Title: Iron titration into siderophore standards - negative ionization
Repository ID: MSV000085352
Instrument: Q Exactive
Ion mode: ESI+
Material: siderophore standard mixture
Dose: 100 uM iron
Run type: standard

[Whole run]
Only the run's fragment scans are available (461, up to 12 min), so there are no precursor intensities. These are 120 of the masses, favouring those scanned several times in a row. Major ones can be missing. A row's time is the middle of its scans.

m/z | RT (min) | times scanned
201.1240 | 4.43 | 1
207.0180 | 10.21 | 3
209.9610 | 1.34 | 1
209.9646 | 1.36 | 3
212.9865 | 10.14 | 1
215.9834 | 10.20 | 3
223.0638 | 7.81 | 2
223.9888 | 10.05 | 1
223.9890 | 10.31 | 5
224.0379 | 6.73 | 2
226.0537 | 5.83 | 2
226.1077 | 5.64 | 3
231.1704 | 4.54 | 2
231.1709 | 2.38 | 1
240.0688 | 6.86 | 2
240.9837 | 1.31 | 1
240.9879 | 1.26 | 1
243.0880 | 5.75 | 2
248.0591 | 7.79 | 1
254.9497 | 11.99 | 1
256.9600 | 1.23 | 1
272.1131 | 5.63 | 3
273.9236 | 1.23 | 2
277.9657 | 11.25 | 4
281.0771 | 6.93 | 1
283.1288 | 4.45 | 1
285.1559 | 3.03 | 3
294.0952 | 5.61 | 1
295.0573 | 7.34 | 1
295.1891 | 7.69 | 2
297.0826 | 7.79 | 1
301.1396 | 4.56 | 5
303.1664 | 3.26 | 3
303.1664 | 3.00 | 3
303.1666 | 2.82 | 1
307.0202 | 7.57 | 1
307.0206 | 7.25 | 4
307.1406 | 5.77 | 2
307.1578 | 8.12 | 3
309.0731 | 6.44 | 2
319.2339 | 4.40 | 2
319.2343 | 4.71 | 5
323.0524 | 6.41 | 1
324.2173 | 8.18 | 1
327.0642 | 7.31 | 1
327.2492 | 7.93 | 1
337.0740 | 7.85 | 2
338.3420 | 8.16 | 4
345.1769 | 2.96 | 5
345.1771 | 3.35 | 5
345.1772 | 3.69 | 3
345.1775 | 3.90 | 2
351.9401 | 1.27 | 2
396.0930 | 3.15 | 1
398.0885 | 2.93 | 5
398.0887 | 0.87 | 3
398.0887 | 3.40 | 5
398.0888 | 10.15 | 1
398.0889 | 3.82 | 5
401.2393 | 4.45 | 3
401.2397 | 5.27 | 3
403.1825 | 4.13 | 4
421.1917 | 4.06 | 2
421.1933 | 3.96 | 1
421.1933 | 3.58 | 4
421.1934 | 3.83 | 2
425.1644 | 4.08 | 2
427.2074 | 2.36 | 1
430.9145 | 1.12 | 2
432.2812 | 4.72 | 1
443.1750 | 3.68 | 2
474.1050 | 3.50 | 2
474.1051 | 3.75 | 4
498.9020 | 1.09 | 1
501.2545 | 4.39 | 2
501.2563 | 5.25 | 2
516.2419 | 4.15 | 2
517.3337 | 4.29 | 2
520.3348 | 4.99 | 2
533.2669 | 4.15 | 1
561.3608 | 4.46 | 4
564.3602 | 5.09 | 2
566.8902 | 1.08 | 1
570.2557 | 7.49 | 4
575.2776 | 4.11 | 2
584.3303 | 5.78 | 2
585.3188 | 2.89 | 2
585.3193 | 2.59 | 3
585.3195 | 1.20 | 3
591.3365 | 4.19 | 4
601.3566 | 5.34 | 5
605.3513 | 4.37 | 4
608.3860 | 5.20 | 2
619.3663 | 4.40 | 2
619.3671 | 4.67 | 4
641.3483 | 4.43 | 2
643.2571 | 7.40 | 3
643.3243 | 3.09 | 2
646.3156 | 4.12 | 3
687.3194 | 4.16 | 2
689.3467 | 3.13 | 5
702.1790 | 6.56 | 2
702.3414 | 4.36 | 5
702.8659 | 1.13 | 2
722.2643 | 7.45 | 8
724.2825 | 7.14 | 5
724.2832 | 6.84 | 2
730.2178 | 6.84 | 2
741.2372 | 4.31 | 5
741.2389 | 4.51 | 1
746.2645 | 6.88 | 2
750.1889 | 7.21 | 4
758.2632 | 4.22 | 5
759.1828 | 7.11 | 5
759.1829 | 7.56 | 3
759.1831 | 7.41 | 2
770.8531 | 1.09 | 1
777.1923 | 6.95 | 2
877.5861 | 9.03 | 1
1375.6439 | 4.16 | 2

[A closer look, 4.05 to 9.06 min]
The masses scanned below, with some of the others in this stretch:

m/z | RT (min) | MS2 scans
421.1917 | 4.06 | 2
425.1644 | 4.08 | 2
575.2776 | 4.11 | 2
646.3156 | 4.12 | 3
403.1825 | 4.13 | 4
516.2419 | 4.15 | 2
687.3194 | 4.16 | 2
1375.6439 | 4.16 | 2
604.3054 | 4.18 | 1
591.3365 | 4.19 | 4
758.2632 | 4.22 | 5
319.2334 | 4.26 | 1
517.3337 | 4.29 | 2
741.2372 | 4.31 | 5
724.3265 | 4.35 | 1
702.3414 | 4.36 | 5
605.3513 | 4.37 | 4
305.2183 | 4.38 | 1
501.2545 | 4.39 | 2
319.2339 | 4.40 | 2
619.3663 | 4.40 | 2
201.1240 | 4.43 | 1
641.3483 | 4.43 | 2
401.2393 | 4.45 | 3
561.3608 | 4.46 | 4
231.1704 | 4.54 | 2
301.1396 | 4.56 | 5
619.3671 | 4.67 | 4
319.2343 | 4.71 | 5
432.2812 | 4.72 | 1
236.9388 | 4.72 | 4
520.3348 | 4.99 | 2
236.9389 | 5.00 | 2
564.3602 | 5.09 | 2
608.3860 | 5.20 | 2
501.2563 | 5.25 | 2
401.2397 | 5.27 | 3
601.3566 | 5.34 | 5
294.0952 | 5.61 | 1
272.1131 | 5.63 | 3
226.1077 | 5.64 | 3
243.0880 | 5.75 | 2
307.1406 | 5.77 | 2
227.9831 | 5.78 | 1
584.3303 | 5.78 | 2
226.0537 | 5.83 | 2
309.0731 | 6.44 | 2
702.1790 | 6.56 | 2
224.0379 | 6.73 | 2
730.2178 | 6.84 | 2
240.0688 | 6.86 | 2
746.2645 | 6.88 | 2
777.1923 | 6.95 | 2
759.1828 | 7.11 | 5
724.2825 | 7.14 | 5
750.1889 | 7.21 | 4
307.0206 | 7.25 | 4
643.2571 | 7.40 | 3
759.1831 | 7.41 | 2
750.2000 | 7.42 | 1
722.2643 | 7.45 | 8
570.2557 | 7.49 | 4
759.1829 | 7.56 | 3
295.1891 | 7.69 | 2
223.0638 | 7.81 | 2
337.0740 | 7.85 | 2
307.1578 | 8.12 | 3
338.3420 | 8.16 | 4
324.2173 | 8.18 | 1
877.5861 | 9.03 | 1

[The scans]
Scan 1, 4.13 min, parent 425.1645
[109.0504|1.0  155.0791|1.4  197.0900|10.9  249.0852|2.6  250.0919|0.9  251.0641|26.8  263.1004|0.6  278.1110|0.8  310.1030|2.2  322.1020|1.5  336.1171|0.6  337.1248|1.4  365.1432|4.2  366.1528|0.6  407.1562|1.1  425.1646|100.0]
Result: Likely CC(=O)N(O)CCCNC(=O)CC1(O)CC(=O)N(CCCN(O)C(C)=O)C1=O (C16H26N4O8, [M+Na]+).
Possible structures for C16H26N4O8 [M+Na]+ (probability):
- CC(=O)N(O)CCCNC(=O)CC1(O)CC(=O)N(CCCN(O)C(C)=O)C1=O, p=77%
- none of these, p=23%
Assigned peaks:
- 155.0791: C5H12N2NaO2+
- 197.0900: C7H14N2NaO3+
- 249.0852: C10H14N2NaO4+
- 251.0641: C9H12N2NaO5+
- 322.1020: C12H17N3NaO6+
- 365.1432: C14H22N4NaO6+
- 425.1646: C16H26N4NaO8+ precursor

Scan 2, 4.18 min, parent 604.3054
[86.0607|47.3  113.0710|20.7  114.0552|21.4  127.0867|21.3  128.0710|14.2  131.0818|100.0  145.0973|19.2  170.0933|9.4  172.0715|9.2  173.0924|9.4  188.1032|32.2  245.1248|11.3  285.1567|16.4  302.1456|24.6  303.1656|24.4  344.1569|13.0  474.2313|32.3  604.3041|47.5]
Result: By mass alone: 173.0924 C7H13N2O3+, 172.0715 C6H10N3O3+, 145.0973 C6H13N2O2+, 131.0818 C5H11N2O2+, 128.0710 C6H10NO2+, 127.0867 C6H11N2O+, 114.0552 C5H8NO2+, 113.0710 C5H9N2O+, 86.0607 C4H8NO+. Formula: undetermined. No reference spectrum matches.

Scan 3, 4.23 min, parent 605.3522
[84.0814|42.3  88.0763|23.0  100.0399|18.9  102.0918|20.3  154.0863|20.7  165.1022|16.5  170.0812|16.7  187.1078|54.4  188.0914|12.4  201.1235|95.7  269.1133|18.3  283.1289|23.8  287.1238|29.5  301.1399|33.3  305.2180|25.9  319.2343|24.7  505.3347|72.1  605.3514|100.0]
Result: Ion formula C26H49N6O10+; adduct and structure open. Class: Fatty Acyls.
Assigned peaks:
- 84.0814: C5H10N+
- 88.0763: C4H10NO+
- 100.0399: C4H6NO2+
- 102.0918: C5H12NO+
- 154.0863: C8H12NO2+
- 165.1022: C9H13N2O+
- 170.0812: C8H12NO3+
- 187.1078: C8H15N2O3+
- 188.0914: C8H14NO4+
- 201.1235: C9H17N2O3+
- 269.1133: C12H17N2O5+
- 283.1289: C13H19N2O5+
- 287.1238: C12H19N2O6+
- 301.1399: C13H21N2O6+
- 305.2180: C13H29N4O4+
- 319.2343: C14H31N4O4+
- 505.3347: C22H45N6O7+
- 605.3514: C26H49N6O10+ precursor

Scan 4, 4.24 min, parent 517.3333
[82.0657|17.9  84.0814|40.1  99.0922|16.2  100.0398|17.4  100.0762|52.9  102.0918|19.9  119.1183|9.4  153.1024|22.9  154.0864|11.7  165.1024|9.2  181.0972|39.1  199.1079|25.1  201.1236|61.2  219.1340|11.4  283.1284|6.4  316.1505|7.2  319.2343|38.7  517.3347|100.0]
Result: [M+H]+ of C23H44N6O7; a weak lead is abloxime / IC202C, NCCCCCN(O)C(=O)CCC(=O)NCCCCCN(O)C(=O)CCC(=O)NCCCCC=NO or something close to it.
Possible structures for C23H44N6O7 [M+H]+ (probability):
- abloxime / IC202C, NCCCCCN(O)C(=O)CCC(=O)NCCCCCN(O)C(=O)CCC(=O)NCCCCC=NO, p=21%
- none of these, p=79%
Assigned peaks:
- 82.0657: C5H8N+
- 84.0814: C5H10N+
- 99.0922: C5H11N2+
- 100.0398: C4H6NO2+
- 100.0762: C5H10NO+
- 102.0918: C5H12NO+
- 119.1183: C5H15N2O+
- 153.1024: C8H13N2O+
- 154.0864: C8H12NO2+
- 165.1024: C9H13N2O+
- 181.0972: C9H13N2O2+
- 199.1079: C9H15N2O3+
- 201.1236: C9H17N2O3+
- 219.1340: C9H19N2O4+
- 283.1284: C13H19N2O5+
- 316.1505: C13H22N3O6+
- 319.2343: C14H31N4O4+
- 517.3347: C23H45N6O7+ precursor

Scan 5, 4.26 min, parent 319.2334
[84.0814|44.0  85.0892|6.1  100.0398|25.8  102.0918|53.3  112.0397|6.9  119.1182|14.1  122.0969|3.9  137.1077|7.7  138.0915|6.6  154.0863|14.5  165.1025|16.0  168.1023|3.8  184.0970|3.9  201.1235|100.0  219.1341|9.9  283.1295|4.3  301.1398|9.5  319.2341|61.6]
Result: Likely formula C14H30N4O4 ([M+H]+, ion C14H31N4O4+).
Possible structures for C14H30N4O4 [M+H]+ (probability):
- NCCCCCN(O)C(=O)CCC(=O)NCCCCCNO (in silico), p=17%
- NCCCCCN(O)C(=O)CCC(=O)N(O)CCCCCN (in silico), p=4%
- none of these, p=79%
Assigned peaks:
- 84.0814: C5H10N+
- 100.0398: C4H6NO2+
- 102.0918: C5H12NO+
- 112.0397: C5H6NO2+
- 119.1182: C5H15N2O+
- 137.1077: C8H13N2+
- 138.0915: C8H12NO+
- 154.0863: C8H12NO2+
- 165.1025: C9H13N2O+
- 201.1235: C9H17N2O3+
- 219.1341: C9H19N2O4+
- 319.2341: C14H31N4O4+ precursor

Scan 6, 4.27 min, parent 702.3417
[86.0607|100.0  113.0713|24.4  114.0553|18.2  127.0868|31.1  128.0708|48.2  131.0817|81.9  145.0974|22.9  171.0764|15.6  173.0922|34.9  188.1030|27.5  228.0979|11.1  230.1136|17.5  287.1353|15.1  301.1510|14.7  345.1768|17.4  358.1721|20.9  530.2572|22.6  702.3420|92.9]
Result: Likely formula C28H47N9O12 ([M+H]+, ion C28H48N9O12+).
Possible structures for C28H47N9O12 [M+H]+ (probability):
- CC(=O)N(O)CCCC1NC(=O)CNC(=O)CNC(=O)C(C)NC(=O)C(CCCN(O)C(C)=O)NC(=O)C(CCCN(O)C(C)=O)NC1=O (in silico), p=15%
- CC(=O)N(O)CCCC1N=C(O)CN=C(O)C(C)N=C(O)CN=C(O)C(CCCN(O)C(C)=O)N=C(O)C(CCCN(O)C(C)=O)N=C1O, p=5%
- none of these, p=80%
Assigned peaks:
- 86.0607: C4H8NO+
- 113.0713: C5H9N2O+
- 114.0553: C5H8NO2+
- 127.0868: C6H11N2O+
- 128.0708: C6H10NO2+
- 131.0817: C5H11N2O2+
- 145.0974: C6H13N2O2+
- 171.0764: C7H11N2O3+
- 173.0922: C7H13N2O3+
- 188.1030: C7H14N3O3+
- 228.0979: C9H14N3O4+
- 230.1136: C9H16N3O4+
- 287.1353: C11H19N4O5+
- 301.1510: C12H21N4O5+
- 530.2572: C21H36N7O9+
- 702.3420: C28H48N9O12+ precursor

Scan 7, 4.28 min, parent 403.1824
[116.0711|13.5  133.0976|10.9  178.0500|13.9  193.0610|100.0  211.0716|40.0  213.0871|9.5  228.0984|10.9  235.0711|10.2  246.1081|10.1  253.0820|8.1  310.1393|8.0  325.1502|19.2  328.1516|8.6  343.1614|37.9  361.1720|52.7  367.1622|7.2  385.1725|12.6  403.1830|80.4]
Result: Comes out with scan 1, and the two masses fit one molecule, C16H26N4O8, as [M+Na]+ there and [M+H]+ here. The ion is then C16H27N4O8+.
Possible structures (probability):
- CC(=O)N(O)CCCNC(=O)CC1(O)CC(=O)N(CCCN(O)C(C)=O)C1=O as [M+H]+, p=50%
- Schizokinen, CC(=O)N(O)CCCNC(=O)CC(O)(CC(=O)NCCCN(O)C(C)=O)C(=O)O as [M+H-H2O]+, p=25%
- none of these, p=25%
Assigned peaks:
- 116.0711: C5H10NO2+
- 133.0976: C5H13N2O2+
- 178.0500: C9H8NO3+
- 193.0610: C9H9N2O3+
- 211.0716: C9H11N2O4+
- 213.0871: C9H13N2O4+
- 228.0984: C9H14N3O4+
- 246.1081: C9H16N3O5+
- 253.0820: C11H13N2O5+
- 310.1393: C14H20N3O5+
- 325.1502: C14H21N4O5+
- 328.1516: C14H22N3O6+
- 343.1614: C14H23N4O6+
- 361.1720: C14H25N4O7+
- 367.1622: C16H23N4O6+
- 385.1725: C16H25N4O7+
- 403.1830: C16H27N4O8+ precursor

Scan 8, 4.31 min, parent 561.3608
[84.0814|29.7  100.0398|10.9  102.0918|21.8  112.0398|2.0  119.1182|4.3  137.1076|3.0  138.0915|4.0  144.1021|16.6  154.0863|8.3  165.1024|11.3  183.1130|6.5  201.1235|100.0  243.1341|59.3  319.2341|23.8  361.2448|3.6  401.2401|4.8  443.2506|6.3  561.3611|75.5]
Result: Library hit: deferoxamine; C25H48N6O8; [M+H]+; CC(=O)N(O)CCCCCNC(=O)CCC(=O)N(O)CCCCCNC(=O)CCC(=O)N(O)CCCCCN.
Assigned peaks:
- 84.0814: C5H10N+
- 100.0398: C4H6NO2+
- 102.0918: C5H12NO+
- 112.0398: C5H6NO2+
- 119.1182: C5H15N2O+ (*N(O)CCCCCN)
- 138.0915: C8H12NO+
- 144.1021: C7H14NO2+ (*CCCCCN(O)C(C)=O)
- 154.0863: C8H12NO2+
- 165.1024: C9H13N2O+
- 183.1130: C9H15N2O2+
- 201.1235: C9H17N2O3+
- 243.1341: C11H19N2O4+ (*C(=O)CCC(=O)NCCCCCN(O)C(C)=O)
- 319.2341: C14H31N4O4+ (*N(O)CCCCCNC(=O)CCC(=O)N(O)CCCCCN)
- 361.2448: C16H33N4O5+
- 401.2401: C18H33N4O6+
- 443.2506: C20H35N4O7+
- 561.3611: C25H49N6O8+ precursor

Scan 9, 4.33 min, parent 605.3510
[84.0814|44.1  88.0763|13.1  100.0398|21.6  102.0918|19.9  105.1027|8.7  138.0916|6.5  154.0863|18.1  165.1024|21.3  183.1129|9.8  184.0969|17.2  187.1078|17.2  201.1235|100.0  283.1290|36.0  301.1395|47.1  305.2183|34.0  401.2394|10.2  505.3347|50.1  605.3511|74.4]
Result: [M+H]+ of C26H48N6O10; a weak lead is NCCCCN(O)C(=O)CCC(=O)NCCCCCN(O)C(=O)CCC(=O)NCCCCCN(O)C(=O)CCC(=O)O or something close to it.
Possible structures for C26H48N6O10 [M+H]+ (probability):
- NCCCCN(O)C(=O)CCC(=O)NCCCCCN(O)C(=O)CCC(=O)NCCCCCN(O)C(=O)CCC(=O)O, p=28%
- NCCCCCN(O)C(=O)CCC(=O)NCCCCCN(O)C(=O)CCC(=O)NCCCCN(O)C(=O)CCC(=O)O, p=24%
- NCCCCCN(O)C(=O)CCC(=O)NCCCCN(O)C(=O)CCC(=O)NCCCCCN(O)C(=O)CCC(=O)O, p=6%
- none of these, p=42%
Assigned peaks:
- 84.0814: C5H10N+
- 88.0763: C4H10NO+
- 100.0398: C4H6NO2+
- 102.0918: C5H12NO+
- 105.1027: C4H13N2O+
- 138.0916: C8H12NO+
- 154.0863: C8H12NO2+
- 165.1024: C9H13N2O+
- 183.1129: C9H15N2O2+
- 184.0969: C9H14NO3+
- 187.1078: C8H15N2O3+
- 201.1235: C9H17N2O3+
- 283.1290: C13H19N2O5+
- 301.1395: C13H21N2O6+
- 305.2183: C13H29N4O4+
- 505.3347: C22H45N6O7+
- 605.3511: C26H49N6O10+ precursor

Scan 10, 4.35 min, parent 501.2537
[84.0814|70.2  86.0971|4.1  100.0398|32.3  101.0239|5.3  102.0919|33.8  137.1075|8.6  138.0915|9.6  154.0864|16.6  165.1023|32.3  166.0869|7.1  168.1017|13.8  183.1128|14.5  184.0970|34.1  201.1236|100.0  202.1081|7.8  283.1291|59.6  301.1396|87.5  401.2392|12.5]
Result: Likely formula C22H36N4O9 ([M+H]+, ion C22H37N4O9+).
Possible structures for C22H36N4O9 [M+H]+ (probability):
- O=C1CCC(=O)OC(=O)CCC(=O)N(O)CCCCCNC(=O)CCC(=O)N(O)CCCCCN1 (in silico), p=16%
- none of these, p=84%
Assigned peaks:
- 84.0814: C5H10N+
- 86.0971: C5H12N+
- 100.0398: C4H6NO2+
- 101.0239: C4H5O3+
- 102.0919: C5H12NO+
- 137.1075: C8H13N2+
- 138.0915: C8H12NO+
- 154.0864: C8H12NO2+
- 165.1023: C9H13N2O+
- 166.0869: C9H12NO2+
- 168.1017: C9H14NO2+
- 183.1128: C9H15N2O2+
- 184.0970: C9H14NO3+
- 201.1236: C9H17N2O3+
- 202.1081: C9H16NO4+
- 283.1291: C13H19N2O5+
- 301.1396: C13H21N2O6+
- 401.2392: C18H33N4O6+

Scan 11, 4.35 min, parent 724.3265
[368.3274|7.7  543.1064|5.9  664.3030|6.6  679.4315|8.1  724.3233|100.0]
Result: Likely formula C28H47N9O12 ([M+Na]+, ion C28H47N9NaO12+). Another ion of the same compound would help confirm this.
Assigned peaks:
- 368.3274: C21H42N3O2+
- 664.3030: C26H43N9NaO10+
- 724.3233: C28H47N9NaO12+ precursor

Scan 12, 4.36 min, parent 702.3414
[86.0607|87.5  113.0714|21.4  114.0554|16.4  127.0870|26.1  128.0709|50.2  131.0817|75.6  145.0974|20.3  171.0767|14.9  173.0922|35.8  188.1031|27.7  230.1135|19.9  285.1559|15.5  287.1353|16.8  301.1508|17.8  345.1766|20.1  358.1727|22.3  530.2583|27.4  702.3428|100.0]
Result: Likely formula C28H47N9O12 ([M+H]+, ion C28H48N9O12+).
Possible structures for C28H47N9O12 [M+H]+ (probability):
- CC(=O)N(O)CCCC1NC(=O)CNC(=O)CNC(=O)C(C)NC(=O)C(CCCN(O)C(C)=O)NC(=O)C(CCCN(O)C(C)=O)NC1=O (in silico), p=15%
- CC(=O)N(O)CCCC1N=C(O)CN=C(O)C(C)N=C(O)CN=C(O)C(CCCN(O)C(C)=O)N=C(O)C(CCCN(O)C(C)=O)N=C1O, p=5%
- none of these, p=80%
Assigned peaks:
- 86.0607: C4H8NO+
- 113.0714: C5H9N2O+
- 114.0554: C5H8NO2+
- 127.0870: C6H11N2O+
- 128.0709: C6H10NO2+
- 131.0817: C5H11N2O2+
- 145.0974: C6H13N2O2+
- 171.0767: C7H11N2O3+
- 173.0922: C7H13N2O3+
- 188.1031: C7H14N3O3+
- 230.1135: C9H16N3O4+
- 287.1353: C11H19N4O5+
- 358.1727: C14H24N5O6+
- 530.2583: C21H36N7O9+
- 702.3428: C28H48N9O12+ precursor

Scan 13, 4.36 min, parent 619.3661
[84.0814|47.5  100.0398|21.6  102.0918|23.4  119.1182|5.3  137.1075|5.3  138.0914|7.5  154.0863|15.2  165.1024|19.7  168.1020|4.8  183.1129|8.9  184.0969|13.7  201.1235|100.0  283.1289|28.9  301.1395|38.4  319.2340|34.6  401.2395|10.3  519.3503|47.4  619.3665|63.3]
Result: [M+H]+ of C27H50N6O10; best candidate, uncertain: Desferrioxamine G1, NCCCCCN(O)C(=O)CCC(O)=NCCCCCN(O)C(=O)CCC(O)=NCCCCCN(O)C(=O)CCC(=O)O.
Possible structures for C27H50N6O10 [M+H]+ (probability):
- Desferrioxamine G1, NCCCCCN(O)C(=O)CCC(O)=NCCCCCN(O)C(=O)CCC(O)=NCCCCCN(O)C(=O)CCC(=O)O, p=60%
- none of these, p=40%
Assigned peaks:
- 84.0814: C5H10N+
- 100.0398: C4H6NO2+
- 102.0918: C5H12NO+
- 119.1182: C5H15N2O+
- 137.1075: C8H13N2+
- 138.0914: C8H12NO+
- 154.0863: C8H12NO2+
- 165.1024: C9H13N2O+
- 168.1020: C9H14NO2+
- 183.1129: C9H15N2O2+
- 184.0969: C9H14NO3+
- 201.1235: C9H17N2O3+
- 283.1289: C13H19N2O5+
- 301.1395: C13H21N2O6+
- 319.2340: C14H31N4O4+
- 519.3503: C23H47N6O7+
- 619.3665: C27H51N6O10+ precursor

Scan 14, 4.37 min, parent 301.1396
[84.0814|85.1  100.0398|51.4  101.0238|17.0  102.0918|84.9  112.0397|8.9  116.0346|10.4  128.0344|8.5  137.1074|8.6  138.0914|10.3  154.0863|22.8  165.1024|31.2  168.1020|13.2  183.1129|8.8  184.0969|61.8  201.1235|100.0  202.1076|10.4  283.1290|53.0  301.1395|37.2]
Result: Ion formula C13H21N2O6+; adduct and structure open.
Assigned peaks:
- 84.0814: C5H10N+
- 100.0398: C4H6NO2+
- 101.0238: C4H5O3+
- 102.0918: C5H12NO+
- 112.0397: C5H6NO2+
- 116.0346: C4H6NO3+
- 128.0344: C5H6NO3+
- 137.1074: C8H13N2+
- 138.0914: C8H12NO+
- 154.0863: C8H12NO2+
- 165.1024: C9H13N2O+
- 168.1020: C9H14NO2+
- 183.1129: C9H15N2O2+
- 184.0969: C9H14NO3+
- 201.1235: C9H17N2O3+
- 202.1076: C9H16NO4+
- 283.1290: C13H19N2O5+
- 301.1395: C13H21N2O6+ precursor

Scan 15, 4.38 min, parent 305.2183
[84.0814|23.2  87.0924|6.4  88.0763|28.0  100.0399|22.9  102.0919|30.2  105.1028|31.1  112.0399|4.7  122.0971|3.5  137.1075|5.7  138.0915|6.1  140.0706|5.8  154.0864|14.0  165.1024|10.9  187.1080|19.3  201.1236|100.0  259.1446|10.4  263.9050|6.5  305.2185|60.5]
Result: Likely formula C13H28N4O4 ([M+H]+, ion C13H29N4O4+).
Possible structures for C13H28N4O4 [M+H]+ (probability):
- NCCCCN(O)C(=O)CCC(=O)NCCCCCNO (in silico), p=13%
- NCCCCCN(O)C(=O)CCC(=O)NCCCCNO (in silico), p=7%
- none of these, p=80%
Assigned peaks:
- 84.0814: C5H10N+
- 87.0924: C4H11N2+
- 88.0763: C4H10NO+
- 100.0399: C4H6NO2+
- 102.0919: C5H12NO+
- 105.1028: C4H13N2O+
- 112.0399: C5H6NO2+
- 137.1075: C8H13N2+
- 138.0915: C8H12NO+
- 140.0706: C7H10NO2+
- 154.0864: C8H12NO2+
- 165.1024: C9H13N2O+
- 187.1080: C8H15N2O3+
- 201.1236: C9H17N2O3+
- 305.2185: C13H29N4O4+ precursor

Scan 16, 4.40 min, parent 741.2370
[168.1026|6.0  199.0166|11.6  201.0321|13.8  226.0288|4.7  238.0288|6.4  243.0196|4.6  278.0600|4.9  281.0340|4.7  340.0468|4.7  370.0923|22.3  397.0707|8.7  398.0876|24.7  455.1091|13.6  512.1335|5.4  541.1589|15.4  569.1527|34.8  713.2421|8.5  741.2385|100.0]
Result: Mass differences fit CO to 713.2421. By mass alone: 168.1026 C9H14NO2+. Formula: undetermined. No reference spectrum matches.

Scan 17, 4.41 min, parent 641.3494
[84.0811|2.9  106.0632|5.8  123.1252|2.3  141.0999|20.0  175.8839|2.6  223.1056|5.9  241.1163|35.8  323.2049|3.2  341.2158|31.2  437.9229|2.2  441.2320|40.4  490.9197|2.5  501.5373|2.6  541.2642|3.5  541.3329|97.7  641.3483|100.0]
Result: Comes out with scan 13, and the two masses fit one molecule, C27H50N6O10, as [M+H]+ there and [M+Na]+ here. [M+Na]+ of C27H50N6O10; a weak lead is Desferrioxamine G1, NCCCCCN(O)C(=O)CCC(O)=NCCCCCN(O)C(=O)CCC(O)=NCCCCCN(O)C(=O)CCC(=O)O or something close to it.
Possible structures for C27H50N6O10 [M+Na]+ (probability):
- Desferrioxamine G1, NCCCCCN(O)C(=O)CCC(O)=NCCCCCN(O)C(=O)CCC(O)=NCCCCCN(O)C(=O)CCC(=O)O, p=39%
- none of these, p=61%
Assigned peaks:
- 106.0632: C5H9NNa+
- 141.0999: C5H14N2NaO+
- 223.1056: C9H16N2NaO3+
- 241.1163: C9H18N2NaO4+
- 541.3329: C23H46N6NaO7+
- 641.3483: C27H50N6NaO10+ precursor

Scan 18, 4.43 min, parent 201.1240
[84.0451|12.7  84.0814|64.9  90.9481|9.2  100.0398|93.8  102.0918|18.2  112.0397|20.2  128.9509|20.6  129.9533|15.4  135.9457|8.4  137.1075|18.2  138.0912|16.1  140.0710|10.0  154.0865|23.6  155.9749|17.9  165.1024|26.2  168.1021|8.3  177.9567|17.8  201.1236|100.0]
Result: [M+H]+ of C9H16N2O3; best candidate, uncertain: 1-[5-(hydroxyamino)pentyl]pyrrolidine-2,5-dione, O=C1CCC(=O)N1CCCCCNO.
Possible structures for C9H16N2O3 [M+H]+ (probability):
- 1-[5-(hydroxyamino)pentyl]pyrrolidine-2,5-dione, O=C1CCC(=O)N1CCCCCNO, p=68%
- none of these, p=32%
Assigned peaks:
- 84.0451: C4H6NO+
- 84.0814: C5H10N+
- 100.0398: C4H6NO2+
- 102.0918: C5H12NO+
- 112.0397: C5H6NO2+
- 137.1075: C8H13N2+
- 138.0912: C8H12NO+
- 140.0710: C7H10NO2+
- 154.0865: C8H12NO2+
- 165.1024: C9H13N2O+
- 201.1236: C9H17N2O3+ precursor

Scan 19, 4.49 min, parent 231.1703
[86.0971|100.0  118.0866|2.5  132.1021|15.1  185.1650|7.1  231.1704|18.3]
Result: [M+H]+ of C11H22N2O3; a weak lead is H-Ile-Val-OH, CCC(C)C(N)C(=O)NC(C(=O)O)C(C)C or something close to it. Class: Carboxylic acids and derivatives.
Possible structures for C11H22N2O3 [M+H]+ (probability):
- H-Ile-Val-OH, CCC(C)C(N)C(=O)NC(C(=O)O)C(C)C, p=42%
- Leucylvaline, CC(C)CC(N)C(=O)NC(C(=O)O)C(C)C, p=6%
- none of these, p=52%
Assigned peaks:
- 86.0971: C5H12N+
- 132.1021: C6H14NO2+
- 185.1650: C10H21N2O+
- 231.1704: C11H23N2O3+ precursor

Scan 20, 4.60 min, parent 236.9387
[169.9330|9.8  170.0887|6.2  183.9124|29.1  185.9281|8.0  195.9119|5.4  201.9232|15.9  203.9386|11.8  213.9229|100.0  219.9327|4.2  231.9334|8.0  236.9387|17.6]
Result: Likely inorganic or metal-containing ion.

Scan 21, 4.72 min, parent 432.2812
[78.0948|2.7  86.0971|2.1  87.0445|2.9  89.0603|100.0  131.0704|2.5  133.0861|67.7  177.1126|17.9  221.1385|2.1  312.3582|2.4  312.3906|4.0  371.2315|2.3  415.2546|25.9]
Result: Likely Nonaethylene glycol, OCCOCCOCCOCCOCCOCCOCCOCCOCCO (C18H38O10, [M+NH4]+).
Possible structures for C18H38O10 [M+NH4]+ (probability):
- Nonaethylene glycol, OCCOCCOCCOCCOCCOCCOCCOCCOCCO, p=77%
- none of these, p=23%
Assigned peaks:
- 89.0603: C4H9O2+ (*CCOCCO)
- 133.0861: C6H13O3+ (*CCOCCOCCO)
- 177.1126: C8H17O4+ (*CCOCCOCCOCCO)
- 415.2546: C18H39O10+

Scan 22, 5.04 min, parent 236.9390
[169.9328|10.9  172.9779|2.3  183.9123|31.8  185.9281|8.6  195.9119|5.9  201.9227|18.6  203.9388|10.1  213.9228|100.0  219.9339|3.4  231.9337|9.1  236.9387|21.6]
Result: Likely inorganic or metal-containing ion.

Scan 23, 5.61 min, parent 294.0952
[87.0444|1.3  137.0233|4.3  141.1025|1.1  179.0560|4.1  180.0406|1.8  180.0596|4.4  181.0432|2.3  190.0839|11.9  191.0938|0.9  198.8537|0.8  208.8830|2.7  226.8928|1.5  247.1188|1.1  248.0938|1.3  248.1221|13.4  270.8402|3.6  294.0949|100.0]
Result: Ion formula C12H17NNaO6+; adduct and structure open. Another ion of the same compound would help confirm this.

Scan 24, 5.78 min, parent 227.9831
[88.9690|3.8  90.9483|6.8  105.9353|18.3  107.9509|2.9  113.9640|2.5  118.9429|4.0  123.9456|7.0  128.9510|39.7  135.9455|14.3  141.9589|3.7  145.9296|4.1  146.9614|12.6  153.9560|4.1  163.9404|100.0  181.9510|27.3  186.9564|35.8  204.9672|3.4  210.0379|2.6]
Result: Likely inorganic or metal-containing ion.

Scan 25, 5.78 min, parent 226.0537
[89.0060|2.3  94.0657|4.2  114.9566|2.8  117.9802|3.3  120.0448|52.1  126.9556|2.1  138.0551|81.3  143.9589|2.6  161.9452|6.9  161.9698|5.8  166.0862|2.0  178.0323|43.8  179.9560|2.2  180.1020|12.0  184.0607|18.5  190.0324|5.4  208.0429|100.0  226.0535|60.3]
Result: Likely formula C10H11NO3S ([M+H]+, ion C10H12NO3S+). A better scan would help confirm this.
Assigned peaks:
- 94.0657: C6H8N+
- 120.0448: C7H6NO+
- 138.0551: C7H8NO2+
- 178.0323: C9H8NOS+
- 190.0324: C10H8NOS+
- 208.0429: C10H10NO2S+
- 226.0535: C10H12NO3S+ precursor

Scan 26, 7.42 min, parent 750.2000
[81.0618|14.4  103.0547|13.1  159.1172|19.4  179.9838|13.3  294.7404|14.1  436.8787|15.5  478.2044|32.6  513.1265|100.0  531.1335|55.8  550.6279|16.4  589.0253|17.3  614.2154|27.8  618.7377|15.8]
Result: By mass alone: 159.1172 C12H15+, 103.0547 C8H7+. Formula: undetermined. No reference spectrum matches.

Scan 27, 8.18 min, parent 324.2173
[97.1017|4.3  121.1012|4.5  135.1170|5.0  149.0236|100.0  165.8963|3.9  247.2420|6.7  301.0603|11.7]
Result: Likely formula C18H26O4 ([M+NH4]+, ion C18H30NO4+). Class: Benzene and substituted derivatives.
Possible structures for C18H26O4 [M+NH4]+ (probability):
- 1-O-butyl 2-O-hexyl benzene-1,2-dicarboxylate, CCCCCCOC(=O)c1ccccc1C(=O)OCCCC, p=11%
- Dipentyl phthalate, CCCCCOC(=O)c1ccccc1C(=O)OCCCCC, p=3%
- none of these, p=86%
Assigned peaks:
- 97.1017: C7H13+
- 121.1012: C9H13+
- 135.1170: C10H15+
- 149.0236: C8H5O3+

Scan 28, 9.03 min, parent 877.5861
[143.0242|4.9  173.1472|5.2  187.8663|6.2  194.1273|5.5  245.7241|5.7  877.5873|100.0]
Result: Best ion formula, uncertain: C44H86NaO15+. Another ion of the same compound would help confirm this.

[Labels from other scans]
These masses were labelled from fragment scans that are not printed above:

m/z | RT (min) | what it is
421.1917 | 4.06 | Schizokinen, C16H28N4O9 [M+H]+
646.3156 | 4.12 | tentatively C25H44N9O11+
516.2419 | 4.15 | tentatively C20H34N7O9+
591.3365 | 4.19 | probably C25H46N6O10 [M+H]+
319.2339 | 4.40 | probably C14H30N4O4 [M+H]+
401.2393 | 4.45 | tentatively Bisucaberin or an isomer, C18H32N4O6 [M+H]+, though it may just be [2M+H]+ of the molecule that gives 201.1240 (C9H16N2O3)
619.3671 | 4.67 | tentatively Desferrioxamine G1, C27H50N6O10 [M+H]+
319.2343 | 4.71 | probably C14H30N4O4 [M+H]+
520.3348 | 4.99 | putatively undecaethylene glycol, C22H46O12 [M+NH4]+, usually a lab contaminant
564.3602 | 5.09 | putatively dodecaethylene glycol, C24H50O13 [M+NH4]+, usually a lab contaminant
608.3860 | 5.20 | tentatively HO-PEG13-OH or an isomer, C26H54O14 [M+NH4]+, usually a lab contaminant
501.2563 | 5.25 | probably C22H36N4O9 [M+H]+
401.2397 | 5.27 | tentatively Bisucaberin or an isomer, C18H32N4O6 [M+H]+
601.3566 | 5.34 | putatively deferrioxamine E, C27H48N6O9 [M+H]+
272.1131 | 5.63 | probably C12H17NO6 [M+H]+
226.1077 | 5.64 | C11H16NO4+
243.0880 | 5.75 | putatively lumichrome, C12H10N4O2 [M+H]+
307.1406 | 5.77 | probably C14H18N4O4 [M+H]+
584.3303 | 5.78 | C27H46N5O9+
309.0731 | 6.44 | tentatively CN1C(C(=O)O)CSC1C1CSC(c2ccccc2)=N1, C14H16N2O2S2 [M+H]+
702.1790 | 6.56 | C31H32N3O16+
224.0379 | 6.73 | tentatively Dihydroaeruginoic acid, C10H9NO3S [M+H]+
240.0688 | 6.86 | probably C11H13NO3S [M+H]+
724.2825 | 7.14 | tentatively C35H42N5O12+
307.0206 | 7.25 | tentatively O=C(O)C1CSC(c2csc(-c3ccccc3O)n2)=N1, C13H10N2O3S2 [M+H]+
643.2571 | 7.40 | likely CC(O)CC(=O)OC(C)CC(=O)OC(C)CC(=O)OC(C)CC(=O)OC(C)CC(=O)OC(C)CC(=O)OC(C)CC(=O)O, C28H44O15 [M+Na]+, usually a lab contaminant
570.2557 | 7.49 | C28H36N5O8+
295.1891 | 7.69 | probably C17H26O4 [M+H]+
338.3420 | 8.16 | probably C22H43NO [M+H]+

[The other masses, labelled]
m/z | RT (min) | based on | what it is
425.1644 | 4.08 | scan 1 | likely CC(=O)N(O)CCCNC(=O)CC1(O)CC(=O)N(CCCN(O)C(C)=O)C1=O, C16H26N4O8 [M+Na]+
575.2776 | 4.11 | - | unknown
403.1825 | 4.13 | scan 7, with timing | probably [M+H]+ of the molecule that gives 425.1644 (C16H26N4O8)
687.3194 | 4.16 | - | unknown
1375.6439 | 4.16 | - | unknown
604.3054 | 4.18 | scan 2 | unknown
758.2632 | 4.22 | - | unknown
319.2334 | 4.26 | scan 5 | probably C14H30N4O4 [M+H]+
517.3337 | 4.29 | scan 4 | tentatively abloxime / IC202C or an isomer, C23H44N6O7 [M+H]+
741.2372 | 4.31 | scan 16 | unknown
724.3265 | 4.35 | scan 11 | probably C28H47N9O12 [M+Na]+
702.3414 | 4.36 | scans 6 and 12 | probably C28H47N9O12 [M+H]+
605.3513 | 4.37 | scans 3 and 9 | tentatively NCCCCN(O)C(=O)CCC(=O)NCCCCCN(O)C(=O)CCC(=O)NCCCCCN(O)C(=O)CCC(=O)O or an isomer, C26H48N6O10 [M+H]+
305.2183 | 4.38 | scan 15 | probably C13H28N4O4 [M+H]+
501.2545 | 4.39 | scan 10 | probably C22H36N4O9 [M+H]+
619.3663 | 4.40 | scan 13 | tentatively Desferrioxamine G1, C27H50N6O10 [M+H]+
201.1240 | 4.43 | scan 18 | tentatively 1-[5-(hydroxyamino)pentyl]pyrrolidine-2,5-dione, C9H16N2O3 [M+H]+
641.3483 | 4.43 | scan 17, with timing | probably [M+Na]+ of the molecule that gives 619.3663 (tentatively Desferrioxamine G1)
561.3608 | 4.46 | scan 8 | putatively deferoxamine, C25H48N6O8 [M+H]+
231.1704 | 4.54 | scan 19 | tentatively H-Ile-Val-OH or an isomer, C11H22N2O3 [M+H]+
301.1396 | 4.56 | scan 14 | C13H21N2O6+
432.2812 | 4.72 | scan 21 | likely Nonaethylene glycol, C18H38O10 [M+NH4]+, usually a lab contaminant
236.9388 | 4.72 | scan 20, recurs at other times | probably an inorganic or metal-containing ion (perhaps background, or a peak's tail)
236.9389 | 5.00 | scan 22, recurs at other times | probably an inorganic or metal-containing ion (perhaps background, or a peak's tail)
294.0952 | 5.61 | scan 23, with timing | probably [M+Na]+ of the molecule that gives 272.1131 (C12H17NO6)
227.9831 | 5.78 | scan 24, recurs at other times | probably an inorganic or metal-containing ion (perhaps background, or a peak's tail)
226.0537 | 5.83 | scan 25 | probably C10H11NO3S [M+H]+
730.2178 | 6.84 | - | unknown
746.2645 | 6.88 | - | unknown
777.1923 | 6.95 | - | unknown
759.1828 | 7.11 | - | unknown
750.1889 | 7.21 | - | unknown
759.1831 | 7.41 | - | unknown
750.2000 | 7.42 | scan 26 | unknown
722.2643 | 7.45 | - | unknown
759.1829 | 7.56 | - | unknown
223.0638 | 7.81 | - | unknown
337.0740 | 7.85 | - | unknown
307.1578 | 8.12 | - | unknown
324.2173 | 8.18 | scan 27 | probably C18H26O4 [M+NH4]+
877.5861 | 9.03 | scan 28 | tentatively C44H86NaO15+

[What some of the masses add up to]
- At 4.08 min, 2 masses probably come from one molecule, likely CC(=O)N(O)CCCNC(=O)CC1(O)CC(=O)N(CCCN(O)C(C)=O)C1=O (C16H26N4O8): 425.1644 [M+Na]+ and 403.1825 [M+H]+.
- At 4.40 min, 2 masses probably come from one molecule, tentatively Desferrioxamine G1 (C27H50N6O10): 619.3663 [M+H]+ and 641.3483 [M+Na]+.
- At 5.63 min, 2 masses probably come from one molecule, C12H17NO6: 272.1131 [M+H]+ and 294.0952 [M+Na]+.